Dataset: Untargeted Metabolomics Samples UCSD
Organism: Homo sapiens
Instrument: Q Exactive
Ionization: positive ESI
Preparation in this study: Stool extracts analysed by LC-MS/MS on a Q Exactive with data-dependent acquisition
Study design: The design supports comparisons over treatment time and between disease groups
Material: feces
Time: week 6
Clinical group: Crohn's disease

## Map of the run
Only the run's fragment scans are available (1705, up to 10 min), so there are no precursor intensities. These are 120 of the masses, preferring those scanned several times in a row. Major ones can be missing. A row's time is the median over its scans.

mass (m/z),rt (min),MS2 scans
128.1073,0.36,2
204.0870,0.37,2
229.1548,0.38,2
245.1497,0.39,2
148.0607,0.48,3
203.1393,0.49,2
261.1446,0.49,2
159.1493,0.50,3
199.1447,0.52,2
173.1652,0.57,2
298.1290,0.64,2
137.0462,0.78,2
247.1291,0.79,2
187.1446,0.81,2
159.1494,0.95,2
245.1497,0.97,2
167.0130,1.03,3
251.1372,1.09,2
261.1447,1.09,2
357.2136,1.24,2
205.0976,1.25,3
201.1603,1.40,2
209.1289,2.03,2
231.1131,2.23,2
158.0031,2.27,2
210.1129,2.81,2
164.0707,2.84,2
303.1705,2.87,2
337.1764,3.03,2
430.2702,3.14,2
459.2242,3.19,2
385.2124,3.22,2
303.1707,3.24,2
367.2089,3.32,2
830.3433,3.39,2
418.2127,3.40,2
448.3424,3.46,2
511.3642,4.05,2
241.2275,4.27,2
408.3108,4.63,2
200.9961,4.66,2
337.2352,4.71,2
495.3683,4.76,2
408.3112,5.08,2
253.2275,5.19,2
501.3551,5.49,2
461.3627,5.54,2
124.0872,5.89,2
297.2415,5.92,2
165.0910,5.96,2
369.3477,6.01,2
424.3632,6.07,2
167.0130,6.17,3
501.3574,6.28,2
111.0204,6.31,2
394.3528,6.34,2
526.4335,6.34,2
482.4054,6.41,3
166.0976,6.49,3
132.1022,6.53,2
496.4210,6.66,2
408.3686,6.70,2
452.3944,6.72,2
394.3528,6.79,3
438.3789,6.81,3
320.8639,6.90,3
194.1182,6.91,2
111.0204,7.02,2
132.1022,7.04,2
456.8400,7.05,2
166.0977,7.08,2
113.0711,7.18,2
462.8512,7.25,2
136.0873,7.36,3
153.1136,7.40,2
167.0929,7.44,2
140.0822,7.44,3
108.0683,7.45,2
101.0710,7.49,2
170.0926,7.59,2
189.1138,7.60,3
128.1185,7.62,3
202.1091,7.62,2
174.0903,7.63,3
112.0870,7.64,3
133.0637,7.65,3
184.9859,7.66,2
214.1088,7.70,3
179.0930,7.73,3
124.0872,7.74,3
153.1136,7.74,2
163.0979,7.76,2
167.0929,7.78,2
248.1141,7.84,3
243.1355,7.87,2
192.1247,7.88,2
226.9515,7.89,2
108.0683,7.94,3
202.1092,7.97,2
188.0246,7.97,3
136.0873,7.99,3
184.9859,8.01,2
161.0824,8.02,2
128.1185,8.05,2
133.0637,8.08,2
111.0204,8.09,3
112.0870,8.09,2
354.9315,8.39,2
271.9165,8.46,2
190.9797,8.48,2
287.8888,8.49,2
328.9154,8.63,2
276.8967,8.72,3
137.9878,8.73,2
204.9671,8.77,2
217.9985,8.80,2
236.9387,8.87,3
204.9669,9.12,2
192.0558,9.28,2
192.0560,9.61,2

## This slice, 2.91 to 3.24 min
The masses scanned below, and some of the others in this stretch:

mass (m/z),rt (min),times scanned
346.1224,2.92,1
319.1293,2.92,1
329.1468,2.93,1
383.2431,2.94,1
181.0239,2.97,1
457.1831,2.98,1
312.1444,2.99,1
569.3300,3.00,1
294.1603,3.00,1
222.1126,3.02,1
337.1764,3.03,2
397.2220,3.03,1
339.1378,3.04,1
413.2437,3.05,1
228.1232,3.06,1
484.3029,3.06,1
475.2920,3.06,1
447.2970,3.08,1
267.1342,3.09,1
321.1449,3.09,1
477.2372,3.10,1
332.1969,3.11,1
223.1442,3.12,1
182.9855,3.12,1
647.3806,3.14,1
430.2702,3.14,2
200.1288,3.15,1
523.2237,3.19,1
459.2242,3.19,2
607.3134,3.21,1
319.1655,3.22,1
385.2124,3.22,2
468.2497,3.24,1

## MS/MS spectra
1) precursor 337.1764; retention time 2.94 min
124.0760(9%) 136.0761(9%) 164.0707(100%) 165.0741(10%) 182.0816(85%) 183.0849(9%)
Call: Ion C17H25N2O5+, likely [M+H]+ of C17H24N2O5; structure open. This scan alone may not settle the call.
Fragment ions: m/z 182.0816 C9H12NO3+ (C8H13NO2 lost) | m/z 164.0707 C9H10NO2+ (C8H15NO3 lost) | m/z 136.0761 C8H10NO+ | m/z 124.0760 C7H10NO+

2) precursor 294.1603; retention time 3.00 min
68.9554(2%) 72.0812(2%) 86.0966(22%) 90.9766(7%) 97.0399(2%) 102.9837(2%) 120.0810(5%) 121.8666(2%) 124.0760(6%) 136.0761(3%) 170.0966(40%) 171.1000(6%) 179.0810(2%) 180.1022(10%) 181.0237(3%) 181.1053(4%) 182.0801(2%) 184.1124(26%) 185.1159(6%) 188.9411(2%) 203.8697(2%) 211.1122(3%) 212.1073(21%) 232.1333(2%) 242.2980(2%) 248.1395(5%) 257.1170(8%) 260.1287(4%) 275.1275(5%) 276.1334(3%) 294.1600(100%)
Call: [M+H]+ of C18H19N3O; best candidate, uncertain: ondansetron, Cc1nccn1CC1CCc2c(c3ccccc3n2C)C1=O.
Structure candidates for C18H19N3O [M+H]+, most likely first: ondansetron, Cc1nccn1CC1CCc2c(c3ccccc3n2C)C1=O, p=0.56 | not listed, p=0.44
Fragment ions: m/z 294.1600 precursor | m/z 212.1073 C14H14NO+ (C4H6N2 lost) | m/z 211.1122 C15H15O+ (C3H5N3 lost) | m/z 184.1124 C13H14N+ (C5H6N2O lost) | m/z 170.0966 C12H12N+ (C6H8N2O lost) | m/z 136.0761 C8H10NO+ (C10H10N2 lost) | m/z 124.0760 C7H10NO+ (C11H10N2 lost) | m/z 120.0810 C8H10N+ (C10H10N2O lost) | m/z 97.0399 C4H5N2O+ (C14H15N lost) | m/z 86.0966 C5H12N+ | m/z 72.0812 C4H10N+

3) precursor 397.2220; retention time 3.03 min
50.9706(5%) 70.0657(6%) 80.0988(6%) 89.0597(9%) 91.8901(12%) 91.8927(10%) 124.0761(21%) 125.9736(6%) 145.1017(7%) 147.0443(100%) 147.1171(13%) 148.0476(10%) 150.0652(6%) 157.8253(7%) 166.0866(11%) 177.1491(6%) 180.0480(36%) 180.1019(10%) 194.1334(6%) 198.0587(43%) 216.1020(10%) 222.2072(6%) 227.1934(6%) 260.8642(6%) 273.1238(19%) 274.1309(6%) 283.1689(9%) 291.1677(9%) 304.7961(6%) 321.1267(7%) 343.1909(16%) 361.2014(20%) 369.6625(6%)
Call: Mass differences fit 2 H2O to 361.2014, 3 H2O to 343.1909. Fragments with one fitting formula: 166.0866 C9H12NO2+, 147.1171 C11H15+, 145.1017 C11H13+, 124.0761 C7H10NO+, 89.0597 C4H9O2+, 70.0657 C4H8N+. No confident formula. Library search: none.

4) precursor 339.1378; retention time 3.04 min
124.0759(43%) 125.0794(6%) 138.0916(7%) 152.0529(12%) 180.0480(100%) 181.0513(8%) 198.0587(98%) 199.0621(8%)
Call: Formula candidates: C16H23N2O4S+ 0.57. Top candidate: [M+H]+ of C16H22N2O4S. If C16H23N2O4S+: fragments: 198.0587 C9H12NO2S+, 180.0480 C9H10NOS+, 152.0529 C8H10NS+, 138.0916 C8H12NO+, 124.0759 C7H10NO+. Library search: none.

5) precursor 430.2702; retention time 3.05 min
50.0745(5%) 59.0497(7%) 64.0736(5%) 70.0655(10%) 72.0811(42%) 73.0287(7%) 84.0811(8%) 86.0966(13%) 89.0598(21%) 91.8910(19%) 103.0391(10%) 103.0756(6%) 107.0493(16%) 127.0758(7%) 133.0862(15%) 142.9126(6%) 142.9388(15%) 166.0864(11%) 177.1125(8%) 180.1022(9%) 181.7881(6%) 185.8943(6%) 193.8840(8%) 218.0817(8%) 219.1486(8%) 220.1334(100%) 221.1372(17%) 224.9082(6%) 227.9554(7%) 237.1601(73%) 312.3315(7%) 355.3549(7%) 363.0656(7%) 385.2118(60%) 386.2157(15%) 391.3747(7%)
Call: Mass differences fit C2H7N to 385.2118. Fragments with one fitting formula: 133.0862 C6H13O3+, 127.0758 C7H11O2+, 107.0493 C7H7O+, 103.0756 C5H11O2+, 103.0391 C4H7O3+, 89.0598 C4H9O2+, 86.0966 C5H12N+, 84.0811 C5H10N+, 73.0287 C3H5O2+, 72.0811 C4H10N+, 70.0655 C4H8N+, 59.0497 C3H7O+. Possible markers: 133.0862 (polyethylene glycol unit), 89.0598 (polyethylene glycol unit). No confident formula. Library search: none.

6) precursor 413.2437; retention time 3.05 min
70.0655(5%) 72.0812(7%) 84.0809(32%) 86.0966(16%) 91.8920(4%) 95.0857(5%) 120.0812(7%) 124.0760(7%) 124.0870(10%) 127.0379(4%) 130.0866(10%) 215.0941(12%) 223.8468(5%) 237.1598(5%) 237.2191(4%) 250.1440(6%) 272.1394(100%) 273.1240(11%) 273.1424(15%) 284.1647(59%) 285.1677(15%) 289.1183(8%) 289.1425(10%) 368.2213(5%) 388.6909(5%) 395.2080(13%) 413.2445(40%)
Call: Fragments with one fitting formula: 130.0866 C6H12NO2+, 124.0870 C6H10N3+, 124.0760 C7H10NO+, 120.0812 C8H10N+, 86.0966 C5H12N+, 84.0809 C5H10N+, 72.0812 C4H10N+, 70.0655 C4H8N+. Possible markers: 86.0966 (leucine or isoleucine immonium), 84.0809 (lysine or pipecolate immonium). No confident formula. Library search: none.

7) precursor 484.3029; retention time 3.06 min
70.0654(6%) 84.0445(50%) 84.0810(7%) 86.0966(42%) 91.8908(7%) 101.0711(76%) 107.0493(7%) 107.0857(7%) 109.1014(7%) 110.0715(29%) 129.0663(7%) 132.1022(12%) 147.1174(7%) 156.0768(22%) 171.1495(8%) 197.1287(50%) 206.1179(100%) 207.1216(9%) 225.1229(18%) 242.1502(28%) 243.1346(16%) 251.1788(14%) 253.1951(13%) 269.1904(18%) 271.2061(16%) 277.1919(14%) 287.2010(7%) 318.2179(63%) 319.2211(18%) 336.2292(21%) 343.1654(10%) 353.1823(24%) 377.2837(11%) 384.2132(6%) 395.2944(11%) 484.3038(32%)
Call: Ion C24H42N3O7+, likely [M+H]+ of C24H41N3O7; structure open. Class: Carboxylic acids and derivatives. This scan alone may not settle the call.
Fragment ions: m/z 484.3038 precursor | m/z 384.2132 C18H30N3O6+ (C6H12O lost) | m/z 336.2292 C18H30N3O3+ (C6H12O4 lost) | m/z 318.2179 C18H28N3O2+ (C6H14O5 lost) | m/z 287.2010 C19H27O2+ (C5H15N3O5 lost) | m/z 277.1919 C16H25N2O2+ | m/z 271.2061 C19H27O+ | m/z 253.1951 C19H25+ | m/z 243.1346 C11H19N2O4+ | m/z 242.1502 C11H20N3O3+ | m/z 225.1229 C11H17N2O3+ | m/z 206.1179 C12H16NO2+ | m/z 197.1287 C10H17N2O2+ | m/z 171.1495 C9H19N2O+ | m/z 156.0768 C6H10N3O2+ | m/z 147.1174 C11H15+ | m/z 132.1022 C6H14NO2+ | m/z 129.0663 C5H9N2O2+ | m/z 110.0715 C5H8N3+ | m/z 109.1014 C8H13+ | m/z 107.0857 C8H11+ | m/z 107.0493 C7H7O+ | m/z 101.0711 C4H9N2O+ | m/z 86.0966 C5H12N+ | m/z 84.0810 C5H10N+ | m/z 84.0445 C4H6NO+ | m/z 70.0654 C4H8N+

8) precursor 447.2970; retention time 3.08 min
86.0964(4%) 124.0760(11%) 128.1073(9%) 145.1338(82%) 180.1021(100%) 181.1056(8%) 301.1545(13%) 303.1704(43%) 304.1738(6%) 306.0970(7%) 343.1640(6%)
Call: Fragments with one fitting formula: 145.1338 C7H17N2O+, 128.1073 C7H14NO+, 124.0760 C7H10NO+. Formula candidates: C24H39N4O4+ 0.42. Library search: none.

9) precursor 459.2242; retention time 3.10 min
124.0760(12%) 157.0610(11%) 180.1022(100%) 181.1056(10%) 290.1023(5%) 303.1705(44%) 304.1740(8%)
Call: Formula candidates: C23H31N4O6+ 0.68. Top candidate: [M+H]+ of C23H30N4O6. If C23H31N4O6+: fragment formulas: 303.1705 C17H23N2O3+, 290.1023 C15H16NO5+, 180.1022 C10H14NO2+, 157.0610 C6H9N2O3+, 124.0760 C7H10NO+. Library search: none.

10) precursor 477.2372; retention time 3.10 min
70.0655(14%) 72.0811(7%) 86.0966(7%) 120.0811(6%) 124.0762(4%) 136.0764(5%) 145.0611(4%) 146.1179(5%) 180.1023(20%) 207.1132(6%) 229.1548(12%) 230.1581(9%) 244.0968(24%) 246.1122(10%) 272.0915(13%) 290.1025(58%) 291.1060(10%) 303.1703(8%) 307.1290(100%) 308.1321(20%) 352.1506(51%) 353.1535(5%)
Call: Fragments with one fitting formula: 120.0811 C8H10N+, 86.0966 C5H12N+, 72.0811 C4H10N+, 70.0655 C4H8N+. No confident formula. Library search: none.

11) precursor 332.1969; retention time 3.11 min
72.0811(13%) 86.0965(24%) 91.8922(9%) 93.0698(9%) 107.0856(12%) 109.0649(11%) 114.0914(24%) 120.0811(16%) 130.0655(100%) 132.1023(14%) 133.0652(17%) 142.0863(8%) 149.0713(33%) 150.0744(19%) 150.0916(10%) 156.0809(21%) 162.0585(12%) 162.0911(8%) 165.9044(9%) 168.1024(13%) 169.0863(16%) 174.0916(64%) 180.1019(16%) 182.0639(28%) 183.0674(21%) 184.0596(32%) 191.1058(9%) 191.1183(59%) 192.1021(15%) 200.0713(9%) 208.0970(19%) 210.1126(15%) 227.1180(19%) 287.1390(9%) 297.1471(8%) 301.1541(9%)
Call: Ion C18H26N3O3+, likely [M+H]+ of C18H25N3O3; structure open. This scan alone may not settle the call.
Structure candidates for C18H25N3O3 [M+H]+, most likely first: CC(=O)NC(C(=O)NC(CO)Cc1c[nH]c2ccccc12)C(C)C (in silico), p=0.15 | not listed, p=0.85
Fragment ions: m/z 301.1541 C17H21N2O3+ (CH5N lost) | m/z 287.1390 C16H19N2O3+ (C2H7N lost) | m/z 227.1180 C14H15N2O+ (C4H11NO2 lost) | m/z 210.1126 C11H16NO3+ (C7H10N2 lost) | m/z 208.0970 C11H14NO3+ (C7H12N2 lost) | m/z 200.0713 C12H10NO2+ (C6H16N2O lost) | m/z 192.1021 C11H14NO2+ (C7H12N2O lost) | m/z 191.1183 C11H15N2O+ (C7H11NO2 lost) | m/z 183.0674 C12H9NO+• | m/z 180.1019 C10H14NO2+ (C8H12N2O lost) | m/z 174.0916 C11H12NO+ (C7H14N2O2 lost) | m/z 169.0863 C9H13O3+ (C9H13N3 lost) | m/z 168.1024 C9H14NO2+ (C9H12N2O lost) | m/z 162.0911 C10H12NO+ (C8H14N2O2 lost) | m/z 156.0809 C11H10N+ (C7H16N2O3 lost) | m/z 150.0916 C9H12NO+ (C9H14N2O2 lost) | m/z 149.0713 C8H9N2O+ (C10H17NO2 lost) | m/z 142.0863 C7H12NO2+ (C11H14N2O lost) | m/z 133.0652 C9H9O+ (C9H17N3O2 lost) | m/z 132.1023 C6H14NO2+ | m/z 130.0655 C9H8N+ | m/z 120.0811 C8H10N+ | m/z 114.0914 C6H12NO+ | m/z 109.0649 C7H9O+ | m/z 107.0856 C8H11+ | m/z 93.0698 C7H9+ | m/z 86.0965 C5H12N+ | m/z 72.0811 C4H10N+

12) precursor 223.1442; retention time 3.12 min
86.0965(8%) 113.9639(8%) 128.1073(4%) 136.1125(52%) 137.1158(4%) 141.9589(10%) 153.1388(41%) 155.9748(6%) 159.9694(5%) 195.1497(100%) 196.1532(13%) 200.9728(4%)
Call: Tentative composition C12H19N2O2+.
Fragment ions: m/z 195.1497 C11H19N2O+ (CO lost) | m/z 153.1388 C9H17N2+ (C3H2O2 lost) | m/z 136.1125 C9H14N+ (C3H5NO2 lost) | m/z 128.1073 C7H14NO+ (C5H5NO lost) | m/z 86.0965 C5H12N+ (C7H7NO2 lost)

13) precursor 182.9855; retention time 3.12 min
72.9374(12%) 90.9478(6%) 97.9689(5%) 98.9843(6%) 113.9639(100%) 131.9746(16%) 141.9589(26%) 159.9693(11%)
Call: Reads as inorganic or metal-containing ion.

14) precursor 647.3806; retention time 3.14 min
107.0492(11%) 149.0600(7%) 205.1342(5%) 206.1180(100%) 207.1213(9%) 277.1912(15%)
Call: Fragments with one fitting formula: 107.0492 C7H7O+. Formula candidates: C37H51N4O6+ 0.16. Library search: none.

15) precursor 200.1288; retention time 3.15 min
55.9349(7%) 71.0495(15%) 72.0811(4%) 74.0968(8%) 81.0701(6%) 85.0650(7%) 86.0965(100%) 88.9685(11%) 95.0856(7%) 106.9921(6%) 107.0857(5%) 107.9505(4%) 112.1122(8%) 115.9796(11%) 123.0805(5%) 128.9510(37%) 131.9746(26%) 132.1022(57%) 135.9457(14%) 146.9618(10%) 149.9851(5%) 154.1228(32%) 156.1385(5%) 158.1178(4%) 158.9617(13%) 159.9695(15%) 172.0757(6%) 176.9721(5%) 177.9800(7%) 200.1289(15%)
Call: Ion C10H18NO3+, likely [M+H]+ of C10H17NO3; structure open.
Fragment ions: m/z 200.1289 precursor | m/z 158.1178 C8H16NO2+ (C2H2O lost) | m/z 156.1385 C9H18NO+ (CO2 lost) | m/z 154.1228 C9H16NO+ (CH2O2 lost) | m/z 132.1022 C6H14NO2+ (C4H4O lost) | m/z 123.0805 C8H11O+ (C2H7NO2 lost) | m/z 112.1122 C7H14N+ (C3H4O3 lost) | m/z 107.0857 C8H11+ (C2H7NO3 lost) | m/z 95.0856 C7H11+ (C3H7NO3 lost) | m/z 86.0965 C5H12N+ (C5H6O3 lost) | m/z 85.0650 C5H9O+ (C5H9NO2 lost) | m/z 81.0701 C6H9+ (C4H9NO3 lost) | m/z 74.0968 C4H12N+ (C6H6O3 lost) | m/z 72.0811 C4H10N+ (C6H8O3 lost) | m/z 71.0495 C4H7O+ (C6H11NO2 lost)

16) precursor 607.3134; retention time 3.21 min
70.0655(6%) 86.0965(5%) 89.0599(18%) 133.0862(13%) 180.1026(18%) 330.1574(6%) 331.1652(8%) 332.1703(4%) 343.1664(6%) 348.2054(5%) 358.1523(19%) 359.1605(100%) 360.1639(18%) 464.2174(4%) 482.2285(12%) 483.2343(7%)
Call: Ion C33H43N4O7+, likely [M+H]+ of C33H42N4O7; structure open. Class: Tetrapyrroles and derivatives.
Fragment ions: m/z 482.2285 C26H32N3O6+ (C7H11NO lost) | m/z 464.2174 C26H30N3O5+ (C7H13NO2 lost) | m/z 359.1605 C19H23N2O5+ | m/z 358.1523 C19H22N2O5+• | m/z 343.1664 C19H23N2O4+ | m/z 332.1703 C15H26NO7+ | m/z 331.1652 C18H23N2O4+ | m/z 180.1026 C10H14NO2+ | m/z 86.0965 C5H12N+ | m/z 70.0655 C4H8N+

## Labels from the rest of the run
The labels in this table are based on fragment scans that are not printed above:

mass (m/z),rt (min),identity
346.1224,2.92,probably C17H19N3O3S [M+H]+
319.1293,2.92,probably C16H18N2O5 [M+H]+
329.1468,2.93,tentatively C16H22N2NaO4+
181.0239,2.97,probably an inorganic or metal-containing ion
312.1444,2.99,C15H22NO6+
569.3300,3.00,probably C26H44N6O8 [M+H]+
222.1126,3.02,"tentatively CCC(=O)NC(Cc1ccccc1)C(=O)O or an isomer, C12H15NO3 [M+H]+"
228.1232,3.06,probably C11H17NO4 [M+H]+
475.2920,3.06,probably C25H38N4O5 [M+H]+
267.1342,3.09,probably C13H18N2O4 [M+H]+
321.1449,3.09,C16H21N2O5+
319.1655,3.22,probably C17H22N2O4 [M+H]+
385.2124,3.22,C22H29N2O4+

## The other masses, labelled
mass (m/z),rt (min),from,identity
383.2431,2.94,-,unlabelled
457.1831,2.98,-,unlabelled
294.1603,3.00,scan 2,"tentatively ondansetron, C18H19N3O [M+H]+"
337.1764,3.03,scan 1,probably C17H24N2O5 [M+H]+
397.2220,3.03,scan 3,unlabelled
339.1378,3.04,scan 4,unlabelled
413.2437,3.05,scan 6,unlabelled
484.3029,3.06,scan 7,probably C24H41N3O7 [M+H]+
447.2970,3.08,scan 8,unlabelled
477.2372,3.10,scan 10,unlabelled
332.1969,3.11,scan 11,probably C18H25N3O3 [M+H]+
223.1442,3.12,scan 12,tentatively C12H19N2O2+
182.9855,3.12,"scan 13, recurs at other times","probably an inorganic or metal-containing ion (perhaps background, or a peak's tail)"
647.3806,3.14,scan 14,unlabelled
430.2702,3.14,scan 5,unlabelled
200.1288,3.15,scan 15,probably C10H17NO3 [M+H]+
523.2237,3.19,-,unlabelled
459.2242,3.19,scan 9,unlabelled
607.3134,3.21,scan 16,probably C33H42N4O7 [M+H]+
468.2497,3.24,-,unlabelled